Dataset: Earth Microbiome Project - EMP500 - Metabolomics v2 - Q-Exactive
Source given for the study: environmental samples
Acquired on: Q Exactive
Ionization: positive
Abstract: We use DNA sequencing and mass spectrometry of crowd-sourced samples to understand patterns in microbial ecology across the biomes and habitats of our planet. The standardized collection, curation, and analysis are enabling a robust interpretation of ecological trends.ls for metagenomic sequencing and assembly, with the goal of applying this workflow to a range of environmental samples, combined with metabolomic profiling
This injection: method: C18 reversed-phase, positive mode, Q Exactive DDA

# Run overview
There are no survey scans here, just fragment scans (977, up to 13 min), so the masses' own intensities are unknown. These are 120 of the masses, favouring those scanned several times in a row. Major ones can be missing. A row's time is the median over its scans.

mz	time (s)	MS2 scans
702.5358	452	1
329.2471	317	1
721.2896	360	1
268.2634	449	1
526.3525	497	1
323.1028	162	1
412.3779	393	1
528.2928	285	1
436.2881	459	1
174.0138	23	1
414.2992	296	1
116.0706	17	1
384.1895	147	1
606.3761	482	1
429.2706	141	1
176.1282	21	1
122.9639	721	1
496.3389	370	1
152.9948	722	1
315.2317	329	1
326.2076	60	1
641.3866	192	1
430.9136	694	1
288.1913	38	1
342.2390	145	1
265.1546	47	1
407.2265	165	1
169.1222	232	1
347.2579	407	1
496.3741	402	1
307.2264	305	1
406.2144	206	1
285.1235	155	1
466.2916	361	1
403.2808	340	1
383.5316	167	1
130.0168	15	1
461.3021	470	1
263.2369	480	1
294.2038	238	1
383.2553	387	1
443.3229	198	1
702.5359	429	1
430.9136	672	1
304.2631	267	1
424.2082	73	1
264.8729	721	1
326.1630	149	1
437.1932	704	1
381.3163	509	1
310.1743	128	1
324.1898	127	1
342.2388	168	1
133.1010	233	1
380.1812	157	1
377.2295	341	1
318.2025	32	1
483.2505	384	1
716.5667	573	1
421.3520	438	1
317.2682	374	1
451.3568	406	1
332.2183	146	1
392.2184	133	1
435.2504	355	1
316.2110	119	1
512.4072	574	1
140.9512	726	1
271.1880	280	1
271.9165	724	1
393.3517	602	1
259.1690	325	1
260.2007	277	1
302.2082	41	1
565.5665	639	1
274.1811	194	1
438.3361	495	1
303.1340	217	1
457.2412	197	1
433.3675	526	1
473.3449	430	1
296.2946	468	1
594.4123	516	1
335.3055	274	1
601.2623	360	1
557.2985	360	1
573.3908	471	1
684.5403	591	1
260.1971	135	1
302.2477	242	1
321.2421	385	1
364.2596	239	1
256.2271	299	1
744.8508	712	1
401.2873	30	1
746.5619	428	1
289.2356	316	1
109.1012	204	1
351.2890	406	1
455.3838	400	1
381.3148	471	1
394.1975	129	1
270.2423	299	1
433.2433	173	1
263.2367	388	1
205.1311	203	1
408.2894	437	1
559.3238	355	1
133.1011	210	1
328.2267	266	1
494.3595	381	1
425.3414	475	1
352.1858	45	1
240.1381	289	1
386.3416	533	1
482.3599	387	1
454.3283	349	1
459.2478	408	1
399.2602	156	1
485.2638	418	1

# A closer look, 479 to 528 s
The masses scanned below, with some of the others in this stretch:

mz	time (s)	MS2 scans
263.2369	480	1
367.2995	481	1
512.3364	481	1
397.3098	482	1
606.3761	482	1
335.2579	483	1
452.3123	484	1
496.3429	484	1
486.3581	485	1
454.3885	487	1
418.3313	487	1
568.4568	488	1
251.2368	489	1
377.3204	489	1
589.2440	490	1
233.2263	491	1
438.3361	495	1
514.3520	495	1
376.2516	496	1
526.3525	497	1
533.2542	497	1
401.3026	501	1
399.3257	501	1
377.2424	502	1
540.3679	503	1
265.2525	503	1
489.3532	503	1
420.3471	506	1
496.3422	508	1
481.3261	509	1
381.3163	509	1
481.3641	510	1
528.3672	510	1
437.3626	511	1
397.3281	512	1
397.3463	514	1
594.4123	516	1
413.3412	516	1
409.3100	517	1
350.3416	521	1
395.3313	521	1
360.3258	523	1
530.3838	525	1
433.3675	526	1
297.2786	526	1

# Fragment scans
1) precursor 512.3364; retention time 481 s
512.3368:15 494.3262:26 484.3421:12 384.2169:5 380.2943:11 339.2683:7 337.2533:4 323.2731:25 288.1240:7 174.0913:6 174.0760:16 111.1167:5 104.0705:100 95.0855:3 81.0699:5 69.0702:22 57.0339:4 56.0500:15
Ion formula C31H46NO5+; adduct and structure open.
Peaks: 512.3368: C31H46NO5+ precursor; 494.3262: C31H44NO4+ (loss of H2O); 484.3421: C30H46NO4+ (loss of CO); 384.2169: C23H30NO4+; 380.2943: C26H38NO+; 339.2683: C24H35O+; 323.2731: C24H35+; 288.1240: C16H18NO4+; 174.0913: C11H12NO+; 174.0760: C7H12NO4+; 111.1167: C8H15+; 104.0705: C4H10NO2+; 81.0699: C6H9+; 69.0702: C5H9+; 57.0339: C3H5O+; 56.0500: C3H6N+

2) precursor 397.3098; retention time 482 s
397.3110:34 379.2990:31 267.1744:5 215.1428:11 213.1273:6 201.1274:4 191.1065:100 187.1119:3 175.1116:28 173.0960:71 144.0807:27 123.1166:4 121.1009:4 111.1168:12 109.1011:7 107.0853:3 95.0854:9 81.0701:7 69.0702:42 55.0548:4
Ion formula C27H41O2+; adduct and structure open.
Peaks: 397.3110: C27H41O2+ precursor; 379.2990: C27H39O+ (loss of H2O); 267.1744: C19H23O+; 215.1428: C15H19O+; 213.1273: C15H17O+; 191.1065: C12H15O2+; 175.1116: C12H15O+; 173.0960: C12H13O+; 123.1166: C9H15+; 111.1168: C8H15+; 109.1011: C8H13+; 95.0854: C7H11+; 81.0701: C6H9+; 69.0702: C5H9+
Chance of each structure for C27H40O2 [M+H]+: 3-Hcto, CC(C)CC=CC(C)C1CCC2C3=C(CCC21C)C1(C)CCC(O)CC1=CC3=O 0.30; other 0.70

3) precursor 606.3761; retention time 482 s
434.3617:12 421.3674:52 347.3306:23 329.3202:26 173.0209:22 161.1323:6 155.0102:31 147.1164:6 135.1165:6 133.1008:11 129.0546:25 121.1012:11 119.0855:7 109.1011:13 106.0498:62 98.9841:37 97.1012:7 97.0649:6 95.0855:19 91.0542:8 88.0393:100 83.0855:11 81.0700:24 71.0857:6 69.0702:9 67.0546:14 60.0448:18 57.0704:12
Tentatively the lipid LPS 24:2 (C30H56NO9P, [M+H]+).
Peaks: 434.3617: C27H48NO3+; 421.3674: C27H49O3+; 347.3306: C24H43O+; 329.3202: C24H41+; 173.0209: C3H10O6P+; 161.1323: C12H17+; 155.0102: C3H8O5P+; 147.1164: C11H15+; 135.1165: C10H15+; 133.1008: C10H13+; 129.0546: C6H9O3+; 121.1012: C9H13+; 119.0855: C9H11+; 109.1011: C8H13+; 106.0498: C3H8NO3+; 98.9841: H4O4P+; 97.1012: C7H13+; 97.0649: C6H9O+; 95.0855: C7H11+; 91.0542: C7H7+; 88.0393: C3H6NO2+; 83.0855: C6H11+; 81.0700: C6H9+; 71.0857: C5H11+; 69.0702: C5H9+; 67.0546: C5H7+; 60.0448: C2H6NO+; 57.0704: C4H9+

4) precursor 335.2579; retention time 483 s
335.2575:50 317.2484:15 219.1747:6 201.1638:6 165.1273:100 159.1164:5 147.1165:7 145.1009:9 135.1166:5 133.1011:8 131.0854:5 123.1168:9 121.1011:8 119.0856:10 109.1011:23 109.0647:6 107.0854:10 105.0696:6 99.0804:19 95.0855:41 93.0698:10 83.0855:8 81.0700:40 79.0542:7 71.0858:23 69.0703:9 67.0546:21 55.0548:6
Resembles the [M+H-H2O]+ spectrum of FA 18:2;O (m/z 279.2319); the precursor differs by +C3H4O. 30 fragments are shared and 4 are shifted. Ion formula C21H35O3+. The formula is firmer than the structure.
Peaks: 335.2575: C21H35O3+ precursor; 317.2484: C21H33O2+ (loss of H2O); 219.1747: C15H23O+; 165.1273: C11H17O+; 159.1164: C12H15+; 147.1165: C11H15+; 145.1009: C11H13+; 135.1166: C10H15+; 133.1011: C10H13+; 131.0854: C10H11+; 123.1168: C9H15+; 121.1011: C9H13+; 119.0856: C9H11+; 109.1011: C8H13+; 107.0854: C8H11+; 105.0696: C8H9+; 99.0804: C6H11O+; 95.0855: C7H11+; 93.0698: C7H9+; 83.0855: C6H11+; 81.0700: C6H9+; 79.0542: C6H7+; 71.0858: C5H11+; 69.0703: C5H9+; 67.0546: C5H7+; 55.0548: C4H7+

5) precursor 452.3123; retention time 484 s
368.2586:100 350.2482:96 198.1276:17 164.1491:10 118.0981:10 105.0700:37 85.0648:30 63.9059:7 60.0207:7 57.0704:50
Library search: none. No formula scored well. Fragments with one fitting formula: 105.0700 C8H9+, 85.0648 C5H9O+, 57.0704 C4H9+.

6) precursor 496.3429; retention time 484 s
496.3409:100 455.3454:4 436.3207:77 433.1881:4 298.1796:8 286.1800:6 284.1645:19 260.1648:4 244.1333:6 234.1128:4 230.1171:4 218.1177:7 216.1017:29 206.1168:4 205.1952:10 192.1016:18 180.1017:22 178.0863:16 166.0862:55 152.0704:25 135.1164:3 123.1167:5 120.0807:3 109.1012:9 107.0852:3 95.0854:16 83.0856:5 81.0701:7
Ion formula C31H46NO4+; adduct and structure open.
Peaks: 496.3409: C31H46NO4+ precursor; 436.3207: C29H42NO2+ (loss of C2H4O2); 298.1796: C19H24NO2+; 286.1800: C18H24NO2+; 284.1645: C18H22NO2+; 260.1648: C16H22NO2+; 244.1333: C15H18NO2+; 234.1128: C13H16NO3+; 230.1171: C14H16NO2+; 218.1177: C13H16NO2+; 216.1017: C13H14NO2+; 206.1168: C12H16NO2+; 205.1952: C15H25+; 192.1016: C11H14NO2+; 180.1017: C10H14NO2+; 178.0863: C10H12NO2+; 166.0862: C9H12NO2+; 152.0704: C8H10NO2+; 135.1164: C10H15+; 123.1167: C9H15+; 120.0807: C8H10N+; 109.1012: C8H13+; 107.0852: C8H11+; 95.0854: C7H11+; 83.0856: C6H11+; 81.0701: C6H9+

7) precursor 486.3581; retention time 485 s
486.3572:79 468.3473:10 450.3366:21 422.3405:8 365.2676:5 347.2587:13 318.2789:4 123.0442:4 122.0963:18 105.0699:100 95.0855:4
Ion formula C30H48NO4+; adduct and structure open.
Peaks: 486.3572: C30H48NO4+ precursor; 468.3473: C30H46NO3+ (loss of H2O); 450.3366: C30H44NO2+ (loss of 2 H2O); 422.3405: C29H44NO+ (loss of CH2O2 + H2O); 365.2676: C22H37O4+; 347.2587: C22H35O3+; 318.2789: C21H36NO+; 123.0442: C7H7O2+; 122.0963: C8H12N+; 105.0699: C8H9+; 95.0855: C7H11+

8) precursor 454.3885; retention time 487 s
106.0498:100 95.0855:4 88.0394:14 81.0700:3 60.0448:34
Ion formula C27H52NO4+; adduct and structure open. Class: Carboxylic acids and derivatives.
Peaks: 106.0498: C3H8NO3+; 88.0394: C3H6NO2+; 60.0448: C2H6NO+

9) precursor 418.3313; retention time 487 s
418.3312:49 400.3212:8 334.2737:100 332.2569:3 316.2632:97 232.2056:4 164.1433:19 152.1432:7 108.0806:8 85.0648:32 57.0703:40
Ion formula C26H44NO3+; adduct and structure open.
Peaks: 418.3312: C26H44NO3+ precursor; 400.3212: C26H42NO2+ (loss of H2O); 334.2737: C21H36NO2+ (loss of C5H8O); 316.2632: C21H34NO+; 164.1433: C11H18N+; 152.1432: C10H18N+; 108.0806: C7H10N+; 85.0648: C5H9O+; 57.0703: C4H9+

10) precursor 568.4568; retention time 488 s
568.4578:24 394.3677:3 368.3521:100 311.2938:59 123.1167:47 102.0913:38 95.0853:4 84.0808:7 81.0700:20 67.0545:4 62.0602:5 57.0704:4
Ion C33H62NO6+, likely [M+H]+ of C33H61NO6; structure open. Class: Fatty Acyls.
Peaks: 568.4578: C33H62NO6+ precursor; 368.3521: C23H46NO2+; 311.2938: C20H39O2+; 123.1167: C9H15+; 102.0913: C5H12NO+; 84.0808: C5H10N+; 81.0700: C6H9+; 62.0602: C2H8NO+; 57.0704: C4H9+
Chance of each structure for C33H61NO6 [M+H]+: CCCCCCCCCCCCCCCCCC(=O)OCCN1C(C)(C)CC(OC(=O)CCC(=O)O)CC1(C)C (in silico) 0.22; other 0.78

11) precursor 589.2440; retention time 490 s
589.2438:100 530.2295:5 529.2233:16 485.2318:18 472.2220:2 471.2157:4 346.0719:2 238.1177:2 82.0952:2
Best ion formula, uncertain: C35H33N4O5+.

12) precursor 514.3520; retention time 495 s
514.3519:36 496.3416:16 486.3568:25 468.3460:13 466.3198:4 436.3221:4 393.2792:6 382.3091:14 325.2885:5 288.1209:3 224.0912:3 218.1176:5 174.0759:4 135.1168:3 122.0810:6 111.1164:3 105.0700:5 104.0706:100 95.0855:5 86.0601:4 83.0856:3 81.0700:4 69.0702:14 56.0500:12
Best ion formula, uncertain: C31H48NO5+.
Peaks: 514.3519: C31H48NO5+ precursor; 496.3416: C31H46NO4+ (loss of H2O); 486.3568: C30H48NO4+ (loss of CO); 468.3460: C30H46NO3+ (loss of CH2O2); 436.3221: C29H42NO2+ (loss of C2H6O3); 393.2792: C27H37O2+; 382.3091: C26H40NO+; 325.2885: C24H37+; 218.1176: C13H16NO2+; 174.0759: C7H12NO4+; 122.0810: C4H12NO3+; 105.0700: C8H9+; 104.0706: C4H10NO2+; 95.0855: C7H11+; 81.0700: C6H9+; 69.0702: C5H9+; 56.0500: C3H6N+

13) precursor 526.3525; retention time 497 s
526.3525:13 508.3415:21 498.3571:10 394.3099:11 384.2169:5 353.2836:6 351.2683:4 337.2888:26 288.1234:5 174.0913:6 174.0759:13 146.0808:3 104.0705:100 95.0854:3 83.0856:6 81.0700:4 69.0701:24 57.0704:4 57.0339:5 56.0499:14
Best ion formula, uncertain: C32H48NO5+.
Peaks: 526.3525: C32H48NO5+ precursor; 508.3415: C32H46NO4+ (loss of H2O); 498.3571: C31H48NO4+ (loss of CO); 394.3099: C27H40NO+; 384.2169: C23H30NO4+; 353.2836: C25H37O+; 351.2683: C25H35O+; 337.2888: C25H37+; 288.1234: C16H18NO4+; 174.0913: C11H12NO+; 174.0759: C7H12NO4+; 104.0705: C4H10NO2+; 83.0856: C6H11+; 81.0700: C6H9+; 69.0701: C5H9+; 57.0339: C3H5O+; 56.0499: C3H6N+

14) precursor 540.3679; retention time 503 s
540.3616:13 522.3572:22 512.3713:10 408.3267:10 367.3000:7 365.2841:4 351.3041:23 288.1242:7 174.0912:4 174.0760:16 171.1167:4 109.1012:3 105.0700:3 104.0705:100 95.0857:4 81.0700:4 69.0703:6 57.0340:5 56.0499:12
Ion formula C33H50NO5+; adduct and structure open.
Peaks: 522.3572: C33H48NO4+ (loss of H2O); 512.3713: C32H50NO4+ (loss of CO); 408.3267: C28H42NO+; 367.3000: C26H39O+; 351.3041: C26H39+; 174.0912: C11H12NO+; 174.0760: C7H12NO4+; 104.0705: C4H10NO2+; 81.0700: C6H9+; 69.0703: C5H9+; 57.0340: C3H5O+; 56.0499: C3H6N+

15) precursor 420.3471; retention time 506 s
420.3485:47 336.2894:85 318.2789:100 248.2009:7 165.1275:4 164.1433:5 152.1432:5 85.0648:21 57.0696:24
Ion C26H46NO3+, likely [M+H]+ of C26H45NO3; structure open.
Peaks: 420.3485: C26H46NO3+ precursor; 336.2894: C21H38NO2+ (loss of C5H8O); 318.2789: C21H36NO+; 248.2009: C16H26NO+; 165.1275: C11H17O+; 164.1433: C11H18N+; 152.1432: C10H18N+; 85.0648: C5H9O+; 57.0696: C4H9+

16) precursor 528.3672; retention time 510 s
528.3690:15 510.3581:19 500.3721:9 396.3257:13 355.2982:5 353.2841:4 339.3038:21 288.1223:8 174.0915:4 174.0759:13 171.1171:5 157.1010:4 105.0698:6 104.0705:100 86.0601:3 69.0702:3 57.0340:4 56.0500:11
Ion formula C32H50NO5+; adduct and structure open.
Peaks: 528.3690: C32H50NO5+ precursor; 510.3581: C32H48NO4+ (loss of H2O); 500.3721: C31H50NO4+ (loss of CO); 396.3257: C27H42NO+; 355.2982: C25H39O+; 353.2841: C25H37O+; 339.3038: C25H39+; 288.1223: C16H18NO4+; 174.0915: C11H12NO+; 174.0759: C7H12NO4+; 171.1171: C13H15+; 105.0698: C8H9+; 104.0705: C4H10NO2+; 56.0500: C3H6N+

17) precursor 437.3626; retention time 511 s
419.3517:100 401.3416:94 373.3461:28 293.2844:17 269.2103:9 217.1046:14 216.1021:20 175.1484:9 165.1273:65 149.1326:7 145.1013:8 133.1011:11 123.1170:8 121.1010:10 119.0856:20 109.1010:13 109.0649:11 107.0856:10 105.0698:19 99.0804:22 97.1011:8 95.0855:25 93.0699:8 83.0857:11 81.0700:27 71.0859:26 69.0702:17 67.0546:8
Ion formula C27H49O4+; adduct and structure open.
Peaks: 419.3517: C27H47O3+ (loss of H2O); 401.3416: C27H45O2+ (loss of 2 H2O); 373.3461: C26H45O+ (loss of CH2O2 + H2O); 293.2844: C20H37O+; 269.2103: C16H29O3+; 175.1484: C13H19+; 165.1273: C11H17O+; 149.1326: C11H17+; 145.1013: C11H13+; 133.1011: C10H13+; 123.1170: C9H15+; 121.1010: C9H13+; 119.0856: C9H11+; 109.1010: C8H13+; 109.0649: C7H9O+; 107.0856: C8H11+; 105.0698: C8H9+; 99.0804: C6H11O+; 97.1011: C7H13+; 95.0855: C7H11+; 93.0699: C7H9+; 83.0857: C6H11+; 81.0700: C6H9+; 71.0859: C5H11+; 69.0702: C5H9+; 67.0546: C5H7+

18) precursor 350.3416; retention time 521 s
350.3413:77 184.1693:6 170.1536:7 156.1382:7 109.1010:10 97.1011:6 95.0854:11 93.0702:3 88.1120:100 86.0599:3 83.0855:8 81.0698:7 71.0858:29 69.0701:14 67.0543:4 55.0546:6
[M+H]+ of *NCCCCC with * = one 18:2 acyl chain, C23H43NO; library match, given at the level the spectrum supports.
Peaks: 350.3413: C23H44NO+ precursor; 184.1693: C11H22NO+; 170.1536: C10H20NO+; 156.1382: C9H18NO+; 109.1010: C8H13+; 97.1011: C7H13+; 95.0854: C7H11+; 93.0702: C7H9+; 88.1120: C5H14N+; 86.0599: C4H8NO+; 83.0855: C6H11+; 81.0698: C6H9+; 71.0858: C5H11+; 69.0701: C5H9+; 67.0543: C5H7+; 55.0546: C4H7+

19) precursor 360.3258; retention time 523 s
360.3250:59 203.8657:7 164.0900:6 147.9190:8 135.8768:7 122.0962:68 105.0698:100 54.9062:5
Tentatively C16 0 N-Acyl 2-phenylethylamine, CCCCCCCCCCCCCCCC(=O)NCCc1ccccc1 or a related isomer (C24H41NO, [M+H]+).
Peaks: 360.3250: C24H42NO+ precursor; 122.0962: C8H12N+; 105.0698: C8H9+

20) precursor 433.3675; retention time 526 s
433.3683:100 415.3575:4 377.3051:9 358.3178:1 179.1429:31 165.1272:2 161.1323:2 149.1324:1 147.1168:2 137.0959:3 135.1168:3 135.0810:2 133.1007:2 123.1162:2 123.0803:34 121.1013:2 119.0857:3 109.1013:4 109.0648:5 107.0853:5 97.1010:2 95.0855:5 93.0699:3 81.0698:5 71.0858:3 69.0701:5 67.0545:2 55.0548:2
Best ion formula, uncertain: C28H49O3+.
Peaks: 433.3683: C28H49O3+ precursor; 415.3575: C28H47O2+ (loss of H2O); 377.3051: C24H41O3+ (loss of C4H8); 179.1429: C12H19O+; 165.1272: C11H17O+; 161.1323: C12H17+; 149.1324: C11H17+; 147.1168: C11H15+; 137.0959: C9H13O+; 135.1168: C10H15+; 135.0810: C9H11O+; 133.1007: C10H13+; 123.1162: C9H15+; 123.0803: C8H11O+; 121.1013: C9H13+; 119.0857: C9H11+; 109.1013: C8H13+; 109.0648: C7H9O+; 107.0853: C8H11+; 97.1010: C7H13+; 95.0855: C7H11+; 93.0699: C7H9+; 81.0698: C6H9+; 71.0858: C5H11+; 69.0701: C5H9+; 67.0545: C5H7+; 55.0548: C4H7+

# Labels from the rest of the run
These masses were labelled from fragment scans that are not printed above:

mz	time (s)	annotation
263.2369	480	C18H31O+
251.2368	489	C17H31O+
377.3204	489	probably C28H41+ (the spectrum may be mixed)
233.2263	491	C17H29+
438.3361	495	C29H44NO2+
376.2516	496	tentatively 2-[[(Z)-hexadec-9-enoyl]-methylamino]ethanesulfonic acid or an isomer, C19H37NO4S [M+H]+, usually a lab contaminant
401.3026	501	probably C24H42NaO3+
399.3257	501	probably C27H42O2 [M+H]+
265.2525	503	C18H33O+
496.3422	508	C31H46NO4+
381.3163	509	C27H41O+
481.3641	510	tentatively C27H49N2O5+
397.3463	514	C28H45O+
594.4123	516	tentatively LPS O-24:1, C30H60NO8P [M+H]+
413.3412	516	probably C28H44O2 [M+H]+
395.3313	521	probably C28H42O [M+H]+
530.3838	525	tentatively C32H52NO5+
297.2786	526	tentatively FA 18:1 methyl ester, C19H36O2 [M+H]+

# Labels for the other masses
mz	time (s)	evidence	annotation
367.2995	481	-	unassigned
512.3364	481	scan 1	C31H46NO5+
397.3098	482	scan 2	C27H41O2+
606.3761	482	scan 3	tentatively LPS 24:2, C30H56NO9P [M+H]+
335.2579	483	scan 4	C21H35O3+
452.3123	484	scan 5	unassigned
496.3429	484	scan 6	C31H46NO4+
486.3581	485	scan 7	C30H48NO4+
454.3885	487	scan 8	C27H52NO4+
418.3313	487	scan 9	C26H44NO3+
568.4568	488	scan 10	probably C33H61NO6 [M+H]+
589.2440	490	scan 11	tentatively C35H33N4O5+
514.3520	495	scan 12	tentatively C31H48NO5+
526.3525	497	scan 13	tentatively C32H48NO5+
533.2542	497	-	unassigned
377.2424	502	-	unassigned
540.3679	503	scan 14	C33H50NO5+
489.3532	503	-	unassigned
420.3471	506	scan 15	probably C26H45NO3 [M+H]+
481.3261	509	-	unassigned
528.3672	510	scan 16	C32H50NO5+
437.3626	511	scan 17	C27H49O4+
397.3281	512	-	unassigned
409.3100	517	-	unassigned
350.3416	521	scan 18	probably C23H43NO [M+H]+
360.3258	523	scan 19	tentatively C16 0 N-Acyl 2-phenylethylamine or an isomer, C24H41NO [M+H]+
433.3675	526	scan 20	tentatively C28H49O3+